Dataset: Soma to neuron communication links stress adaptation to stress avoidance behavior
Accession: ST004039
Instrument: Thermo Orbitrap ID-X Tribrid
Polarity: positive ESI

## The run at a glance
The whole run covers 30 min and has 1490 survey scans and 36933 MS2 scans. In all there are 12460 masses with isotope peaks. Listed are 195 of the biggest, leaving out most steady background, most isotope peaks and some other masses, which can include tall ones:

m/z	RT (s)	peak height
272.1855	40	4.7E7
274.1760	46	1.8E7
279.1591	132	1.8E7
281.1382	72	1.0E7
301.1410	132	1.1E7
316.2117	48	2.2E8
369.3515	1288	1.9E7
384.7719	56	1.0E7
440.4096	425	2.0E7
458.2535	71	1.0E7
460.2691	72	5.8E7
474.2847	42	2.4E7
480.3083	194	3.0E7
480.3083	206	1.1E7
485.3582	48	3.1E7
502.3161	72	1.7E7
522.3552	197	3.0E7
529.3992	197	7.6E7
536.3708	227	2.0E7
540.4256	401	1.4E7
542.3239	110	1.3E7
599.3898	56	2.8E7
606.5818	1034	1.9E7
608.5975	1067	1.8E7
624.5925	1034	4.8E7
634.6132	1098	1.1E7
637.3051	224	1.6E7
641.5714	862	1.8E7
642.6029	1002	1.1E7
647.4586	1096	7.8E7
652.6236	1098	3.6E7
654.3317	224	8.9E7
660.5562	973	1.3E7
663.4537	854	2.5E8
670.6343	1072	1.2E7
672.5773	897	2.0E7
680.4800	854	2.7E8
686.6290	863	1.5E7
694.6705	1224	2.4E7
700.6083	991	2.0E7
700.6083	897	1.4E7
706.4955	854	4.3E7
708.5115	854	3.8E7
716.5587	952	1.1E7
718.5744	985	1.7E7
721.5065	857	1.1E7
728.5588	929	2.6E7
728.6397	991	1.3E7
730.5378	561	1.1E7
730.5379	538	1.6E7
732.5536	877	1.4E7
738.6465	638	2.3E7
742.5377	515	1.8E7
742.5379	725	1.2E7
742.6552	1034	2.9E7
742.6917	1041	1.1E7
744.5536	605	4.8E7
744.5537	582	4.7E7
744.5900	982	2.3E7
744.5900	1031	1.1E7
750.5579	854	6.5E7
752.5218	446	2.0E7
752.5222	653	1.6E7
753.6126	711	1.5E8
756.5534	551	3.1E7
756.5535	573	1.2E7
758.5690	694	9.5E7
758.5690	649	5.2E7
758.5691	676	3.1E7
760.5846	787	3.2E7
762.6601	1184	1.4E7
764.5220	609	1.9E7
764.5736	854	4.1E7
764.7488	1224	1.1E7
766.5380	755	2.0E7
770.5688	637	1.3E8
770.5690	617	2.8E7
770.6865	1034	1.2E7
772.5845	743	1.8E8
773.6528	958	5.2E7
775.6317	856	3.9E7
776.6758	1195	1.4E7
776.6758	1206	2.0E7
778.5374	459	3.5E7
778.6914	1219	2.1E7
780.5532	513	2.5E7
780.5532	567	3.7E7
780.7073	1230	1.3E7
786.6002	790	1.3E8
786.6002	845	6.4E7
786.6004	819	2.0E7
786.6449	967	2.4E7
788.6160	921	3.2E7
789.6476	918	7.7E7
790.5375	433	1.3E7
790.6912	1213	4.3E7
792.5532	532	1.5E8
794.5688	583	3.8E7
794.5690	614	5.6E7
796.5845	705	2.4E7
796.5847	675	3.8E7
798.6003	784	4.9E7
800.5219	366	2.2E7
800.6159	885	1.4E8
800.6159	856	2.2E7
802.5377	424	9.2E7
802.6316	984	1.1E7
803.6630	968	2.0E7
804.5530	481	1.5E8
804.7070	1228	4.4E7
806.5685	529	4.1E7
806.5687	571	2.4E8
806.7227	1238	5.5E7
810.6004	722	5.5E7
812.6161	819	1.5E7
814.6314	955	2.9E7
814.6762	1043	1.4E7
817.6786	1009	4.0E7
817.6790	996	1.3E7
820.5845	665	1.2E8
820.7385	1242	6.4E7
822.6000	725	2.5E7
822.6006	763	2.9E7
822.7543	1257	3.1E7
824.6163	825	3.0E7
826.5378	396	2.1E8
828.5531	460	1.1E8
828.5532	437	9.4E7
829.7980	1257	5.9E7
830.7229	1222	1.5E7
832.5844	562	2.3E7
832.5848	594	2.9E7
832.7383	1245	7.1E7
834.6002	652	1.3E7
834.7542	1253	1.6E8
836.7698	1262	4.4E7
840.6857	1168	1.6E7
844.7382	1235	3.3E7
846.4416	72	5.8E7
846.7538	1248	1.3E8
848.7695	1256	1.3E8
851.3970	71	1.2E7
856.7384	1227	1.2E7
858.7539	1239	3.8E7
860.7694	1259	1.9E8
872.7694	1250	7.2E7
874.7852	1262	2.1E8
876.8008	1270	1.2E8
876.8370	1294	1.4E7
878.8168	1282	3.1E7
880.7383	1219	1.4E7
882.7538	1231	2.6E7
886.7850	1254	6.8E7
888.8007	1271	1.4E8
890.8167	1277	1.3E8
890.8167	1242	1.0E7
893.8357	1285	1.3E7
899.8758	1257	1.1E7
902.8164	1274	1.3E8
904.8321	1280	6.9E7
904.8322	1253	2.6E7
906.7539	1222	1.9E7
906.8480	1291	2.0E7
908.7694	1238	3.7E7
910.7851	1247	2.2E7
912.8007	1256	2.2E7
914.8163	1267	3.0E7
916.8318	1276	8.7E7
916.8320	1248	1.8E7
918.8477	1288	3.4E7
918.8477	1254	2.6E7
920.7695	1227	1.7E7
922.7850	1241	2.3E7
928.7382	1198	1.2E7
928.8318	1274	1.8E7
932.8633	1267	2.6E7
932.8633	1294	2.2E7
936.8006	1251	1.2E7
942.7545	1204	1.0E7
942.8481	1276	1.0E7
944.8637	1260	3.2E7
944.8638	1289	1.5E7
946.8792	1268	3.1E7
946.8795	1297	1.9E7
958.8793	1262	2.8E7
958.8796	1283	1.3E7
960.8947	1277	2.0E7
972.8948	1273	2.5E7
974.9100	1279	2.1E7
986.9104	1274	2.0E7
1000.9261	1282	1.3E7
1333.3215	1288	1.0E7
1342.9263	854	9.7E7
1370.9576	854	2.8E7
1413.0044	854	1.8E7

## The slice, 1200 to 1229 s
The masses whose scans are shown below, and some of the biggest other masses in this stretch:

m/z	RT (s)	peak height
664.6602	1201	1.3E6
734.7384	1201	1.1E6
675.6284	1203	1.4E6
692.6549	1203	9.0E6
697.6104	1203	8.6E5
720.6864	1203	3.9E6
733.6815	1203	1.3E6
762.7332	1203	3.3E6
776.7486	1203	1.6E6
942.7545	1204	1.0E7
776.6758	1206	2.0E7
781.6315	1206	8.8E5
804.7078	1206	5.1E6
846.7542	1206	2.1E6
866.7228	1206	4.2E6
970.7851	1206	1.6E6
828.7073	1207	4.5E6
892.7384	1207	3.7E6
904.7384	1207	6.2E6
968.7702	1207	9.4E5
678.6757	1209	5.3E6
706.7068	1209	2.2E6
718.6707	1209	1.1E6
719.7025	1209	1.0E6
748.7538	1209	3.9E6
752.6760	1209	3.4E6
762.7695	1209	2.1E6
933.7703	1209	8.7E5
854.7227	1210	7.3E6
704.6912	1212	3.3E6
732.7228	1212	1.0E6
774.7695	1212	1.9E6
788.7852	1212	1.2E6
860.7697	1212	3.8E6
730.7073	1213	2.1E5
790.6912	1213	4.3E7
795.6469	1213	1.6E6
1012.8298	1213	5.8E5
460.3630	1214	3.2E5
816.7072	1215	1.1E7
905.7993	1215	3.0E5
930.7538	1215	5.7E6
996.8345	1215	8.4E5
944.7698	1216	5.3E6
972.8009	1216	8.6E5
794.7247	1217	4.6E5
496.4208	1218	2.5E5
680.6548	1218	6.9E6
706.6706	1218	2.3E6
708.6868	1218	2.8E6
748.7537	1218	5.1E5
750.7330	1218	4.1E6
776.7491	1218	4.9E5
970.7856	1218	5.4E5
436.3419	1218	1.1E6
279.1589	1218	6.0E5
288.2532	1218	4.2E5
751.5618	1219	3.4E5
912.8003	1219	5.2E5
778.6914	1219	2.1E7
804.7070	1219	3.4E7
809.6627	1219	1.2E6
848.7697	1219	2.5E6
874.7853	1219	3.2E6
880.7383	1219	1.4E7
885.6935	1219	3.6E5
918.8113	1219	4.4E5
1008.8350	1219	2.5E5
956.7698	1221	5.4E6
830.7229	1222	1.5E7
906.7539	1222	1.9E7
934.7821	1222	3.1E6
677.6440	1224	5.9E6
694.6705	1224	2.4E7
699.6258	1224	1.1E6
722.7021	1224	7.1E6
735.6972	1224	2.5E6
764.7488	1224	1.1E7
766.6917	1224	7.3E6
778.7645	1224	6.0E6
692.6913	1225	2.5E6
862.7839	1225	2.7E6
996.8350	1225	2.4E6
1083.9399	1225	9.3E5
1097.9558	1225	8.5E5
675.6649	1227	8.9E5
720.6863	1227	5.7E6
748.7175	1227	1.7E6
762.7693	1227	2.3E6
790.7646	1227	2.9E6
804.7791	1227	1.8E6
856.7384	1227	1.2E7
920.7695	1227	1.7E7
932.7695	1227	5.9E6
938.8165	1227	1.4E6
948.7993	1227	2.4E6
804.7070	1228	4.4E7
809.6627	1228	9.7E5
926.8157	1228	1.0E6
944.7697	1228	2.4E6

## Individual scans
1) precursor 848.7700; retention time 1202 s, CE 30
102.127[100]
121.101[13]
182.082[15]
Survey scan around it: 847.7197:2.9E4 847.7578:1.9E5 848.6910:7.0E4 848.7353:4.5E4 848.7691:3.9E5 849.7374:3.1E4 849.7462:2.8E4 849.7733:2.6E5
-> The ion is C53H102NO6+. (p = 0.92).
Annotated peaks: 121.101 = C9H13+

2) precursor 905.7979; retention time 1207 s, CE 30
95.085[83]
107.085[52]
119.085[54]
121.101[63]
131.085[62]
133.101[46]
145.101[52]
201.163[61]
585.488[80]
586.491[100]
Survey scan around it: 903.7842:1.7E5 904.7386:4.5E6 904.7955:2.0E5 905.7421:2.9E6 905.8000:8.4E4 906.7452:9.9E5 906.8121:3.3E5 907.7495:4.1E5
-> The ion is C56H106NO7+. (p = 0.92) Class: Glycerolipids. The selected precursor is its M+1 isotope peak. The spectrum may be mixed.

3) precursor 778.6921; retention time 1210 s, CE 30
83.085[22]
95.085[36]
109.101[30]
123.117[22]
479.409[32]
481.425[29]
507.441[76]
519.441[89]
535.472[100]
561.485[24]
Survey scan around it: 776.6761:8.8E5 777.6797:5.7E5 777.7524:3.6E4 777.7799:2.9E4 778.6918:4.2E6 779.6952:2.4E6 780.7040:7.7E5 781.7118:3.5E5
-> Lipid: TG 45:2 (C48H88O6, [M+NH4]+).
Annotated peaks: 83.085 = C6H11+ | 95.085 = C7H11+ | 109.101 = C8H13+ | 123.117 = C9H15+ | 479.409 = C30H55O4+ | 481.425 = C30H57O4+ | 507.441 = C32H59O4+ | 519.441 = C33H59O4+ | 535.472 = C34H63O4+ | 561.485 = C36H65O4+

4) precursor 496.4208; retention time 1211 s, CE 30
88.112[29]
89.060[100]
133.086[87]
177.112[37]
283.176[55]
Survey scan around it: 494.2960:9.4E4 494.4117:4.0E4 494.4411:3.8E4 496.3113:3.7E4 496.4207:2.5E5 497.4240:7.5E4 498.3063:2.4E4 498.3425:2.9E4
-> The ion is C26H58NO7+. (p = 0.92) Class: Organooxygen compounds.

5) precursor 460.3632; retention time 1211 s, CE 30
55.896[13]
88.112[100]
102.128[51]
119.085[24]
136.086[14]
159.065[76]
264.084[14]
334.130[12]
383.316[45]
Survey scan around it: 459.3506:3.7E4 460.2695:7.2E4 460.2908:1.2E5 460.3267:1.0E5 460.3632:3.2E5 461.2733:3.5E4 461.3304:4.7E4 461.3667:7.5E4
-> The ion is C25H50NO6+. (p = 0.96).
Annotated peaks: 119.085 = C9H11+ | 159.065 = C7H11O4+

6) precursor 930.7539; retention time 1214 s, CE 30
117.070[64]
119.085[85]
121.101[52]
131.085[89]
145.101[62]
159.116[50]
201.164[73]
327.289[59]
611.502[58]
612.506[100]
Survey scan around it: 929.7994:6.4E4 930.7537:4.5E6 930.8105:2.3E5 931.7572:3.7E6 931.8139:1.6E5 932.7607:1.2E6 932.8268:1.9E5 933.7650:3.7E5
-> The ion is C60H100NO6+. (p = 1.00). Class: Glycerolipids.
Annotated peaks: 117.070 = C9H9+ | 119.085 = C9H11+ | 121.101 = C9H13+ | 131.085 = C10H11+ | 145.101 = C11H13+ | 159.116 = C12H15+ | 201.164 = C15H21+ | 327.289 = C20H39O3+ | 611.502 = C40H67O4+

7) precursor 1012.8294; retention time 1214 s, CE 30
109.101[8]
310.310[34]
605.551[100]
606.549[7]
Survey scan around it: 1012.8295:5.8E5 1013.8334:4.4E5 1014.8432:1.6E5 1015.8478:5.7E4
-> C59H115NO9P+; most likely C59H114NO9P as [M+H]+. No structure assigned. (p = 0.94).
Annotated peaks: 109.101 = C8H13+ | 310.310 = C20H40NO+ | 605.551 = C39H73O4+
Possible structures for C59H114NO9P [M+H]+ (probability): CCCCCCCCC=CCCCCCCCC(=O)OC(COC(=O)CCCCCCCCCCCCCCCCC)COP(=O)(O)OCCNC(=O)CCCCCCCCCCCCCCCCC, p=0.45 | CCCCCCCCC=CCCCCCCCCCCCCCCCC(=O)OC(COC(=O)CCCCCCCCC)COP(=O)(O)OCCNC(=O)CCCCCCCCCCCCCCCCC, p=0.03 | something else, p=0.52

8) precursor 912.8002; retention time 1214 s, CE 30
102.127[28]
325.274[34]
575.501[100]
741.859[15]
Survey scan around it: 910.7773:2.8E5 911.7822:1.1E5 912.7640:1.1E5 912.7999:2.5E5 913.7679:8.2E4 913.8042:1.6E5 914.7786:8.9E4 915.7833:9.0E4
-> The ion is C58H106NO6+.

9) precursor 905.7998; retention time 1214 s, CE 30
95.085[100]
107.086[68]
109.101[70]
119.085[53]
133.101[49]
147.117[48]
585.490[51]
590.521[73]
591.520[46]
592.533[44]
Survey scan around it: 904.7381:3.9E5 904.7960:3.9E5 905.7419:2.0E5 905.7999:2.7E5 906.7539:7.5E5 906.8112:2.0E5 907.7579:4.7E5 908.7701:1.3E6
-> Ion formula probably C56H106NO7+.

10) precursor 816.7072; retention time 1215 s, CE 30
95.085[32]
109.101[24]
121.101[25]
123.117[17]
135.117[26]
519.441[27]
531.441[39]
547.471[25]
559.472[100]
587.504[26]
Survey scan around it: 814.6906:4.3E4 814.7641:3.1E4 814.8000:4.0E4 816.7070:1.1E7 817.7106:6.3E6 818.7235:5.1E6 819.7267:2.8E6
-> [M+NH4]+ of TG 48:4, C51H90O6 (rule-based lipid annotation). Sum composition; the individual chains are not resolved.
Annotated peaks: 95.085 = C7H11+ | 109.101 = C8H13+ | 121.101 = C9H13+ | 123.117 = C9H15+ | 135.117 = C10H15+ | 519.441 = C33H59O4+ | 531.441 = C34H59O4+ | 547.471 = C35H63O4+ | 559.472 = C36H63O4+ | 587.504 = C38H67O4+

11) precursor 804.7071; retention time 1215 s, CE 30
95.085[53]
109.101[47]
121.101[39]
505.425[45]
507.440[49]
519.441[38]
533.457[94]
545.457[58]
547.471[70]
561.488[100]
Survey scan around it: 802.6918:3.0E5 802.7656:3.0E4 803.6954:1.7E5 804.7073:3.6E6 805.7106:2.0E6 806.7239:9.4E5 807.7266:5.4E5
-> Lipid: TG 47:3 (C50H90O6, [M+NH4]+).
Annotated peaks: 95.085 = C7H11+ | 109.101 = C8H13+ | 121.101 = C9H13+ | 505.425 = C32H57O4+ | 507.440 = C32H59O4+ | 519.441 = C33H59O4+ | 533.457 = C34H61O4+ | 545.457 = C35H61O4+ | 547.471 = C35H63O4+ | 561.488 = C36H65O4+

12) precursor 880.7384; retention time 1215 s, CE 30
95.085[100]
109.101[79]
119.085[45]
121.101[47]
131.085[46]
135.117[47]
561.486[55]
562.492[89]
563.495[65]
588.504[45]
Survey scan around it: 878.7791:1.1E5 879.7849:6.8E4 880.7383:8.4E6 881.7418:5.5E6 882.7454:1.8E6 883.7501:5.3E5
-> The ion is C56H98NO6+. (p = 1.00). Class: Glycerolipids.
Annotated peaks: 95.085 = C7H11+ | 109.101 = C8H13+ | 119.085 = C9H11+ | 121.101 = C9H13+ | 131.085 = C10H11+ | 135.117 = C10H15+ | 561.486 = C36H65O4+

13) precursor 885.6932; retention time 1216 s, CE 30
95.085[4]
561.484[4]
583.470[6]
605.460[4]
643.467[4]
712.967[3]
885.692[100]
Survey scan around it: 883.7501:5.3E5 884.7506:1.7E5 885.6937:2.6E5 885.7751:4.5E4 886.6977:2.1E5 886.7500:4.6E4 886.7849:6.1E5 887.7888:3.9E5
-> C56H94NaO6+; most likely C56H94O6 as [M+Na]+. No structure assigned. (p = 0.96).
Annotated peaks: 95.085 = C7H11+ | 561.484 = C34H66NaO4+ | 643.467 = C41H64NaO4+ | 885.692 = precursor

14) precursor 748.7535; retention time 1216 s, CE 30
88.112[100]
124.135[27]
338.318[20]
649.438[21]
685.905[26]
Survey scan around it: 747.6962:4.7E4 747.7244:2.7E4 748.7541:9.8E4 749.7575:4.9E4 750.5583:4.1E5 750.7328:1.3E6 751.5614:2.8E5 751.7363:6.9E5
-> Ion formula probably C49H98NO3+. This scan alone may not settle the call. (p = 0.71).
Annotated peaks: 88.112 = C5H14N+

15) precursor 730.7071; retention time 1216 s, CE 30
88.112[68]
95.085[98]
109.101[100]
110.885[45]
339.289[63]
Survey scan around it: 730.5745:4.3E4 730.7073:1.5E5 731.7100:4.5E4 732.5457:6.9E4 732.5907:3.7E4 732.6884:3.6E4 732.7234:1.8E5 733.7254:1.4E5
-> Level 4: C48H92NO3+.
Annotated peaks: 95.085 = C7H11+ | 109.101 = C8H13+ | 339.289 = C21H39O3+

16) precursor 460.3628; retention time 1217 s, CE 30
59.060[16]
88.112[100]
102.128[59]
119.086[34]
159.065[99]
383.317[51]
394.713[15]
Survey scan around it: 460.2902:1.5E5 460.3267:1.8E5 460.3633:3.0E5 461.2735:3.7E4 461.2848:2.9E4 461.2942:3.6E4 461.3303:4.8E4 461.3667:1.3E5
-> The ion is C25H50NO6+. (p = 0.96).
Annotated peaks: 119.086 = C9H11+ | 159.065 = C7H11O4+

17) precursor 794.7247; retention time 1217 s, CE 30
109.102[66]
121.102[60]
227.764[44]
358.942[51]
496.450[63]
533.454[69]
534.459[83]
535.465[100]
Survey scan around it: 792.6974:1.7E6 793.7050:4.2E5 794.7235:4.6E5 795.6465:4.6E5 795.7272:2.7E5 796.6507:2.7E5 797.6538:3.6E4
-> Ion formula probably C49H96NO6+. This scan alone may not settle the call.

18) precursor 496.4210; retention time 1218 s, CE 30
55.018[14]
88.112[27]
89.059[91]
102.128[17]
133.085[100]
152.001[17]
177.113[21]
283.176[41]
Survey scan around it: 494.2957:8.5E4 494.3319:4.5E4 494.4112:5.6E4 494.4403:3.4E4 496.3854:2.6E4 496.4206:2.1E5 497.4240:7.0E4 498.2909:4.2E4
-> The ion is C26H58NO7+. (p = 0.92).
Annotated peaks: 55.018 = C3H3O+

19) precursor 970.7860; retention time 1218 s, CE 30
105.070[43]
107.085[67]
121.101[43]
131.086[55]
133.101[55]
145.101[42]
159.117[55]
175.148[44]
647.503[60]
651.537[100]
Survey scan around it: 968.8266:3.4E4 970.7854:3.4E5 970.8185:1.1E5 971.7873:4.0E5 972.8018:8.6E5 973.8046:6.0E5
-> The ion is C63H104NO6+. (p = 0.96). Class: Glycerolipids.
Annotated peaks: 105.070 = C8H9+ | 107.085 = C8H11+ | 121.101 = C9H13+ | 131.086 = C10H11+ | 133.101 = C10H13+ | 145.101 = C11H13+ | 159.117 = C12H15+ | 175.148 = C13H19+ | 647.503 = C43H67O4+ | 651.537 = C46H69NO+•

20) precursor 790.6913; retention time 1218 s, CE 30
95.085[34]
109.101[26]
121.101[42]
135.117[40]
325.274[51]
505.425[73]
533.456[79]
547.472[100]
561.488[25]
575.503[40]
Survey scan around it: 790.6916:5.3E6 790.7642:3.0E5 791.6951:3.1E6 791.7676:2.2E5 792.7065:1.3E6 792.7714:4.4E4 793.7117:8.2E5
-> Lipid: TG 46:3 (C49H88O6, [M+NH4]+).
Annotated peaks: 95.085 = C7H11+ | 109.101 = C8H13+ | 121.101 = C9H13+ | 135.117 = C10H15+ | 325.274 = C20H37O3+ | 505.425 = C32H57O4+ | 533.456 = C34H61O4+ | 547.472 = C35H63O4+ | 561.488 = C36H65O4+ | 575.503 = C37H67O4+

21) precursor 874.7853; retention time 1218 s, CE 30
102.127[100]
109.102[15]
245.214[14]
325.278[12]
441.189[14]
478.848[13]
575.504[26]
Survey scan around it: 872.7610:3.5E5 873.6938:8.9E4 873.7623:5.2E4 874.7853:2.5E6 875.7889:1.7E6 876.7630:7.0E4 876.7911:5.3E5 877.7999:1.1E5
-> Ion formula probably C55H104NO6+. (p = 0.75). Class: Glycerolipids.
Annotated peaks: 109.102 = C8H13+ | 575.504 = C37H67O4+

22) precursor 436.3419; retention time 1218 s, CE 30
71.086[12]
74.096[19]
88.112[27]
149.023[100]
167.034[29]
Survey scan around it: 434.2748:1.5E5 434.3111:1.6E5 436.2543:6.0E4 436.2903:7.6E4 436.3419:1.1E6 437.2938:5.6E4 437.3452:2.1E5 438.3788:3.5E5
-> The ion is C26H46NO4+. (p = 1.00).
Annotated peaks: 71.086 = C5H11+ | 149.023 = C8H5O3+ | 167.034 = C8H7O4+

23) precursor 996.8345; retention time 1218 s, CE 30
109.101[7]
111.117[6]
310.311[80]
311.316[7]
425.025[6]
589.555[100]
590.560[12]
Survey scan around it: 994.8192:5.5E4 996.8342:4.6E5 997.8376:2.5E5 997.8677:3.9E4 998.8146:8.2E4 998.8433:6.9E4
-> [M+H]+ of C59H114NO8P; a weak lead is CCCCCC=CCC=CCCCCCCCC(=O)OC(COCCCCCCCCCCCCCCCCCC)COP(=O)(O)OCCNC(=O)CCCCCCCCCCCCCCCCC or something close to it. (p = 0.52). Class: Glycerophospholipids.
Annotated peaks: 109.101 = C8H13+ | 111.117 = C8H15+ | 310.311 = C20H40NO+ | 589.555 = C39H73O3+
Possible structures for C59H114NO8P [M+H]+ (probability): CCCCCC=CCC=CCCCCCCCC(=O)OC(COCCCCCCCCCCCCCCCCCC)COP(=O)(O)OCCNC(=O)CCCCCCCCCCCCCCCCC, p=0.11 | CCCCCC=CCC=CCCCCCCCCCC(=O)OC(COCCCCCCCCCCCCCCCC)COP(=O)(O)OCCNC(=O)CCCCCCCCCCCCCCCCC, p=0.04 | something else, p=0.85

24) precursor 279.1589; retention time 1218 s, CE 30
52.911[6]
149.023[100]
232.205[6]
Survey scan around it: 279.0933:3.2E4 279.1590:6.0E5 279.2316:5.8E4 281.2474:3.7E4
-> C16H23O4+; most likely C16H22O4 as [M+H]+. No structure assigned. (p = 0.73). Class: Benzene and substituted derivatives.
Annotated peaks: 149.023 = C8H5O3+
Possible structures for C16H22O4 [M+H]+ (probability): Dibutyl phthalate, CCCCOC(=O)c1ccccc1C(=O)OCCCC, p=0.26 | Diisobutyl phthalate, CC(C)COC(=O)c1ccccc1C(=O)OCC(C)C, p=0.05 | Octyl hydrogen phthalate, CCCCCCCCOC(=O)c1ccccc1C(=O)O, p=0.05 | something else, p=0.64

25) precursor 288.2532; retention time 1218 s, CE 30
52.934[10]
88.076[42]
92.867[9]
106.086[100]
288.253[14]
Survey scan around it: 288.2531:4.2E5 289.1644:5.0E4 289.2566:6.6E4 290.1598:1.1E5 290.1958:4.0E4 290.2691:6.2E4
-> [M+H]+ of C16H33NO3; a weak lead is Lauryl diethanolamide, CCCCCCCCCCCC(=O)N(CCO)CCO or something close to it. (p = 0.67). Class: Fatty Acyls.
Annotated peaks: 88.076 = C4H10NO+ | 106.086 = C4H12NO2+ | 288.253 = precursor
Possible structures for C16H33NO3 [M+H]+ (probability): Lauryl diethanolamide, CCCCCCCCCCCC(=O)N(CCO)CCO, p=0.32 | something else, p=0.68

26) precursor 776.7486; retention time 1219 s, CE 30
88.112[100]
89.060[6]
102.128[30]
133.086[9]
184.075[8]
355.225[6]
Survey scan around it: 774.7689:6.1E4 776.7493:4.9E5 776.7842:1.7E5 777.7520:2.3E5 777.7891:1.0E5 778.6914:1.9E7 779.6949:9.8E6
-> By mass alone: 102.128 C6H16N+, 88.112 C5H14N+.

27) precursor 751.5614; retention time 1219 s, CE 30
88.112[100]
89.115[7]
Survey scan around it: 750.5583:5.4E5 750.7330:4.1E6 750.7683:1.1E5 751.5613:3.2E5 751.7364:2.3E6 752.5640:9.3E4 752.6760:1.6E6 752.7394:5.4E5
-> Candidate ion formulas, none certain: C46H75N2O6+ 0.08. By mass alone: 88.112 C5H14N+. The spectrum may be mixed.

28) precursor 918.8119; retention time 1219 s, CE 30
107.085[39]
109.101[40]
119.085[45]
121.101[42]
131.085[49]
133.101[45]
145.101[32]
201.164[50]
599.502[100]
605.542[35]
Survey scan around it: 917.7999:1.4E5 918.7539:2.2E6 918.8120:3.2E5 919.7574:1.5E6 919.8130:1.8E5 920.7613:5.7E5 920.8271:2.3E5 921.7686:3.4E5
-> The ion is C57H108NO7+. (p = 0.96) Class: Glycerolipids. This scan alone may not settle the call. The spectrum may be mixed.
Annotated peaks: 107.085 = C8H11+ | 109.101 = C8H13+ | 119.085 = C9H11+ | 121.101 = C9H13+ | 131.085 = C10H11+ | 133.101 = C10H13+ | 145.101 = C11H13+ | 201.164 = C15H21+

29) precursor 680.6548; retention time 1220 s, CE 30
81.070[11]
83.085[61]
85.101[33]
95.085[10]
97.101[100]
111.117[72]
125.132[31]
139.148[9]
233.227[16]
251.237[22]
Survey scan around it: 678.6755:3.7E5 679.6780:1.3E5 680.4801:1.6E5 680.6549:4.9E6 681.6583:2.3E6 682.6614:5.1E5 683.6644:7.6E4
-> The ion is C43H86NO4+. (p = 0.99).
Annotated peaks: 81.070 = C6H9+ | 83.085 = C6H11+ | 85.101 = C6H13+ | 95.085 = C7H11+ | 97.101 = C7H13+ | 111.117 = C8H15+ | 125.132 = C9H17+ | 139.148 = C10H19+ | 233.227 = C17H29+ | 251.237 = C17H31O+

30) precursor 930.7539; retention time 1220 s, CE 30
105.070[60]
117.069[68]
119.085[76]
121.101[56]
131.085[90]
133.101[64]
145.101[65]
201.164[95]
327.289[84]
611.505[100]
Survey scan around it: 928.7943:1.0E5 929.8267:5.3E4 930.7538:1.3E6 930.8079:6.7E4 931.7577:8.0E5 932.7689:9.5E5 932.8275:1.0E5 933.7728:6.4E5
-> The ion is C60H100NO6+. (p = 1.00). Class: Glycerolipids.
Annotated peaks: 105.070 = C8H9+ | 117.069 = C9H9+ | 119.085 = C9H11+ | 121.101 = C9H13+ | 131.085 = C10H11+ | 133.101 = C10H13+ | 145.101 = C11H13+ | 201.164 = C15H21+ | 327.289 = C20H39O3+ | 611.505 = C43H65NO+•

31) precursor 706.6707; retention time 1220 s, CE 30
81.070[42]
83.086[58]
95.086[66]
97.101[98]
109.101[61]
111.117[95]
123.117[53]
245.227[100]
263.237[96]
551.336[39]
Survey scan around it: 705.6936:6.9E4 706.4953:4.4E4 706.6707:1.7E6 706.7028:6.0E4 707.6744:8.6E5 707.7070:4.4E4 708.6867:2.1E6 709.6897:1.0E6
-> Ion formula probably C45H88NO4+. This ion alone may not settle the call. (p = 0.73).
Annotated peaks: 81.070 = C6H9+ | 83.086 = C6H11+ | 95.086 = C7H11+ | 97.101 = C7H13+ | 109.101 = C8H13+ | 111.117 = C8H15+ | 123.117 = C9H15+ | 245.227 = C18H29+ | 263.237 = C18H31O+

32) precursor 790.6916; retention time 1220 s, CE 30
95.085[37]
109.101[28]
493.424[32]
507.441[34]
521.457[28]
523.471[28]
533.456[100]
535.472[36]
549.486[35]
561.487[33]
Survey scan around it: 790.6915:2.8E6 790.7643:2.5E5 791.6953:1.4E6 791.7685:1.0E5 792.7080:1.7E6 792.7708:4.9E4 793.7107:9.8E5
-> [M+NH4]+ of TG 46:3, C49H88O6 (rule-based lipid annotation).
Annotated peaks: 95.085 = C7H11+ | 109.101 = C8H13+ | 493.424 = C31H57O4+ | 507.441 = C32H59O4+ | 523.471 = C33H63O4+ | 533.456 = C34H61O4+ | 535.472 = C34H63O4+ | 549.486 = C35H65O4+ | 561.487 = C36H65O4+

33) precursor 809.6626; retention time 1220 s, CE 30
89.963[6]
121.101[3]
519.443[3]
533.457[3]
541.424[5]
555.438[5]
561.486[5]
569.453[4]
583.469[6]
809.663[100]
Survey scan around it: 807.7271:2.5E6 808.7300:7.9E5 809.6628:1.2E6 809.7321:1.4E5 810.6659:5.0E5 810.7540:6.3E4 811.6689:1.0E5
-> Elutes with scan 11, and together they fit one molecule, C50H90O6, as [M+NH4]+ there and [M+Na]+ here. That would make the ion C50H90NaO6+.
Annotated peaks: 121.101 = C9H13+ | 541.424 = C35H57O4+ | 555.438 = C34H60NaO4+ | 569.453 = C35H62NaO4+ | 809.663 = precursor

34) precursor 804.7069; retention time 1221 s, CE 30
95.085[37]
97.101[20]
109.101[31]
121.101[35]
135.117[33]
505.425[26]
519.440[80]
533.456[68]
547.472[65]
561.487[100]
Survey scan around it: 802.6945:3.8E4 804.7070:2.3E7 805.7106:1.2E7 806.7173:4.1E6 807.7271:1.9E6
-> Lipid: TG 47:3 (C50H90O6, [M+NH4]+). Sum composition; the individual chains are not resolved.
Annotated peaks: 95.085 = C7H11+ | 97.101 = C7H13+ | 109.101 = C8H13+ | 121.101 = C9H13+ | 135.117 = C10H15+ | 505.425 = C32H57O4+ | 519.440 = C33H59O4+ | 533.456 = C34H61O4+ | 547.472 = C35H63O4+ | 561.487 = C36H65O4+

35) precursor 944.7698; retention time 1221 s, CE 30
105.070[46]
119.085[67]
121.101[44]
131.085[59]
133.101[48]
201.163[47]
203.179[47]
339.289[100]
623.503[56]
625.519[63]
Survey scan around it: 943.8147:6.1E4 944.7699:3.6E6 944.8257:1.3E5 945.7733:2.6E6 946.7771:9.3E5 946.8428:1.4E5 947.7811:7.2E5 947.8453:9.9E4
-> Lipid: TG 58:10 (C61H98O6, [M+NH4]+).
Annotated peaks: 105.070 = C8H9+ | 119.085 = C9H11+ | 121.101 = C9H13+ | 131.085 = C10H11+ | 133.101 = C10H13+ | 201.163 = C15H21+ | 203.179 = C15H23+ | 339.289 = C21H39O3+ | 623.503 = C41H67O4+ | 625.519 = C41H69O4+

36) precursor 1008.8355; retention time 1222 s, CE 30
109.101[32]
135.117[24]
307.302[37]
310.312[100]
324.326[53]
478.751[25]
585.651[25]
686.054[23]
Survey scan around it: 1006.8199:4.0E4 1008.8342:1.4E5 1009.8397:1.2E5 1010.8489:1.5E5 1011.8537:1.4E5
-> By mass alone: 135.117 C10H15+, 109.101 C8H13+.

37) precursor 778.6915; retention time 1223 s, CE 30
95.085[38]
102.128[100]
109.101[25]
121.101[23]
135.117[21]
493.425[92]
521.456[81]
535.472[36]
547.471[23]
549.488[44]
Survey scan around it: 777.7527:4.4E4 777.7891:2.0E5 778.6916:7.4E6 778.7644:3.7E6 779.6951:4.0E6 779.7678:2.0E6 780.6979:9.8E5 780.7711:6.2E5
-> The ion is C48H92NO6+. (p = 1.00). Class: Glycerolipids.
Annotated peaks: 95.085 = C7H11+ | 109.101 = C8H13+ | 121.101 = C9H13+ | 135.117 = C10H15+ | 493.425 = C31H57O4+ | 521.456 = C33H61O4+ | 535.472 = C34H63O4+ | 547.471 = C35H63O4+ | 549.488 = C35H65O4+

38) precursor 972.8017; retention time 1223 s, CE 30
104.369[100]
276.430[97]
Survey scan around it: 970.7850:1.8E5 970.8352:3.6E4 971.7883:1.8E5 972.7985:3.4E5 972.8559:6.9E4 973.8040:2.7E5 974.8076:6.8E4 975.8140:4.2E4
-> Ion formula probably C63H106NO6+. This scan alone may not settle the call. Some main peaks are unassigned, so the spectrum may be mixed.

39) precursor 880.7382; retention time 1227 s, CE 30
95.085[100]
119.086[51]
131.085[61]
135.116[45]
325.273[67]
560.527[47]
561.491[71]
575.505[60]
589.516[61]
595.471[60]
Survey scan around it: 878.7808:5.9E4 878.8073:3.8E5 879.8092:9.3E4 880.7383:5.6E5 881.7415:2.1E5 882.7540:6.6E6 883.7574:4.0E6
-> Elutes with scan 13, and the two masses fit one molecule, C56H94O6, as [M+Na]+ there and [M+NH4]+ here. That would make the ion C56H98NO6+.
Annotated peaks: 95.085 = C7H11+ | 119.086 = C9H11+ | 131.085 = C10H11+ | 135.116 = C10H15+ | 325.273 = C20H37O3+ | 561.491 = C39H63NO+• | 575.505 = C40H65NO+• | 595.471 = C39H63O4+

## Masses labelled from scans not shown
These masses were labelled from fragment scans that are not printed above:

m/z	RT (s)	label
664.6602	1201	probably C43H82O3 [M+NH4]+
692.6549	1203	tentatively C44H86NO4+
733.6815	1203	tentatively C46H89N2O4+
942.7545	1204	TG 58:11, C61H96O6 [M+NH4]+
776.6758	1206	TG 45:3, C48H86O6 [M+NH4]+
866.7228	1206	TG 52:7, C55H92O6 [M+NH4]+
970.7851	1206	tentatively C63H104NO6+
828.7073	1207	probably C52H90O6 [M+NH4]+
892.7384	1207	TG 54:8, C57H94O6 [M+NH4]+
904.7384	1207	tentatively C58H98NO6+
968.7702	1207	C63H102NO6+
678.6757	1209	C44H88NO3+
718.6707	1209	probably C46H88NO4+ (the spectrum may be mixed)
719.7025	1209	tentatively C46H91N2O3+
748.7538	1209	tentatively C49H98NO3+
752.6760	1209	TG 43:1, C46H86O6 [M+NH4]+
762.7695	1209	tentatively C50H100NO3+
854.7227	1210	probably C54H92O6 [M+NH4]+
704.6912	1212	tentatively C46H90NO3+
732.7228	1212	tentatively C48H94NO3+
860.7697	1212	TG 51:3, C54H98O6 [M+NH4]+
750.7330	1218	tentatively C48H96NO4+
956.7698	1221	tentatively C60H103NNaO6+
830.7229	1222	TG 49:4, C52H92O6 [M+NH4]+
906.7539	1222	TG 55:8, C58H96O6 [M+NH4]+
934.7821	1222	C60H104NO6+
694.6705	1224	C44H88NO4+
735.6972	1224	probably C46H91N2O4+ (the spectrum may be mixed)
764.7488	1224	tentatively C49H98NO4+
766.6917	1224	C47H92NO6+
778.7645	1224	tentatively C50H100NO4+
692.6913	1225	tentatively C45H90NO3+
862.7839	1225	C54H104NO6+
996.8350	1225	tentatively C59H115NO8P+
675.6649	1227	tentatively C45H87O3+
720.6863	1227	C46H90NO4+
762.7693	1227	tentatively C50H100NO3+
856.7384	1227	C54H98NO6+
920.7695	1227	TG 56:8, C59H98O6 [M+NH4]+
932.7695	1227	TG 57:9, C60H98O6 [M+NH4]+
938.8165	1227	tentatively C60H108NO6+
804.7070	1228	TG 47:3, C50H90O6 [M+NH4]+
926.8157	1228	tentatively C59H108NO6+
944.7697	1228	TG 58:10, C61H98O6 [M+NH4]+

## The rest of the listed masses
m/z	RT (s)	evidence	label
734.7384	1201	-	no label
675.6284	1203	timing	probably [M+H]+ of the molecule that gives 692.6549 (tentatively C44H82O4)
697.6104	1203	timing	probably [M+Na]+ of the molecule that gives 692.6549 (tentatively C44H82O4)
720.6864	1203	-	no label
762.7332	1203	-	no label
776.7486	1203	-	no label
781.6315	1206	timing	probably [M+Na]+ of the molecule that gives 776.6758 (TG 45:3)
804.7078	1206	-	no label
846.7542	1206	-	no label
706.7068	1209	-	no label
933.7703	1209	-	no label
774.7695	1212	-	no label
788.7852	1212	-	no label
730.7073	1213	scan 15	C48H92NO3+
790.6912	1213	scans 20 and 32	TG 46:3, C49H88O6 [M+NH4]+
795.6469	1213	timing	probably [M+Na]+ of the molecule that gives 790.6912 (TG 46:3)
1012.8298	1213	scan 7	probably C59H114NO9P [M+H]+
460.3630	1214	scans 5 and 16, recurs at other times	C25H50NO6+ (perhaps background, or a peak's tail)
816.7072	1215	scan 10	TG 48:4, C51H90O6 [M+NH4]+
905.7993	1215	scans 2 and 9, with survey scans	probably an isotope peak of 904.7959
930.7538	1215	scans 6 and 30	C60H100NO6+
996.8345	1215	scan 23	tentatively CCCCCC=CCC=CCCCCCCCC(=O)OC(COCCCCCCCCCCCCCCCCCC)COP(=O)(O)OCCNC(=O)CCCCCCCCCCCCCCCCC or an isomer, C59H114NO8P [M+H]+
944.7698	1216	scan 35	TG 58:10, C61H98O6 [M+NH4]+
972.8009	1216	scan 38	tentatively C63H106NO6+ (the spectrum may be mixed)
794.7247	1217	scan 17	tentatively C49H96NO6+
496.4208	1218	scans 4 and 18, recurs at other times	C26H58NO7+ (perhaps background, or a peak's tail)
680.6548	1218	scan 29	C43H86NO4+
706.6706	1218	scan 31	tentatively C45H88NO4+
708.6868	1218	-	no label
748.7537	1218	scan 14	tentatively C49H98NO3+
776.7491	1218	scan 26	no label
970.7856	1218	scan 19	C63H104NO6+
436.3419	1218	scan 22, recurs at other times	C26H46NO4+ (perhaps background, or a peak's tail)
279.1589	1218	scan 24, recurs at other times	probably C16H22O4 [M+H]+ (perhaps background, or a peak's tail)
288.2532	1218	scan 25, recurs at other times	tentatively Lauryl diethanolamide or an isomer, C16H33NO3 [M+H]+, usually a lab contaminant (perhaps background, or a peak's tail)
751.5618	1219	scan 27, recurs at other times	no label (perhaps background, or a peak's tail)
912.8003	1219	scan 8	probably C58H106NO6+
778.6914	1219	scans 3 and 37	TG 45:2, C48H88O6 [M+NH4]+
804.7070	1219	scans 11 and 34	TG 47:3, C50H90O6 [M+NH4]+
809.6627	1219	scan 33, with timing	probably [M+Na]+ of the molecule that gives 804.7070 (TG 47:3)
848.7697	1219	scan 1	C53H102NO6+
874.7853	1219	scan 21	tentatively C55H104NO6+
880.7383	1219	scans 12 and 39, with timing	probably [M+NH4]+ of the molecule that gives 885.6935 (C56H94O6)
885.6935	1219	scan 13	probably C56H94O6 [M+Na]+
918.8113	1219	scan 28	probably C57H108NO7+ (the spectrum may be mixed)
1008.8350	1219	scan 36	no label
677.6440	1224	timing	probably [M+H]+ of the molecule that gives 694.6705 (C44H84O4)
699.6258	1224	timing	probably [M+Na]+ of the molecule that gives 694.6705 (C44H84O4)
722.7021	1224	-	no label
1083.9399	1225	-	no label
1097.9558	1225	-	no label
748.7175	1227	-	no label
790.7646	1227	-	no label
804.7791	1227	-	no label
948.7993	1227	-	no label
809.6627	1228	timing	probably [M+Na]+ of the molecule that gives 804.7070 (TG 47:3)

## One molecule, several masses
- At 1203 s, 3 masses probably come from one molecule, C44H82O4: 692.6549 [M+NH4]+, 675.6284 [M+H]+ and 697.6104 [M+Na]+.
- At 1206 s, 2 masses probably come from one molecule, TG 45:3 (C48H86O6): 776.6758 [M+NH4]+ and 781.6315 [M+Na]+.
- At 1213 s, 2 masses probably come from one molecule, TG 46:3 (C49H88O6): 790.6912 [M+NH4]+ and 795.6469 [M+Na]+.
- At 1219 s, 2 masses probably come from one molecule, TG 47:3 (C50H90O6): 804.7070 [M+NH4]+ and 809.6627 [M+Na]+.
- At 1219 s, 2 masses probably come from one molecule, C56H94O6: 885.6935 [M+Na]+ and 880.7383 [M+NH4]+.
- At 1224 s, 3 masses probably come from one molecule, C44H84O4: 694.6705 [M+NH4]+, 677.6440 [M+H]+ and 699.6258 [M+Na]+.
- At 1228 s, 2 masses probably come from one molecule, TG 47:3 (C50H90O6): 804.7070 [M+NH4]+ and 809.6627 [M+Na]+.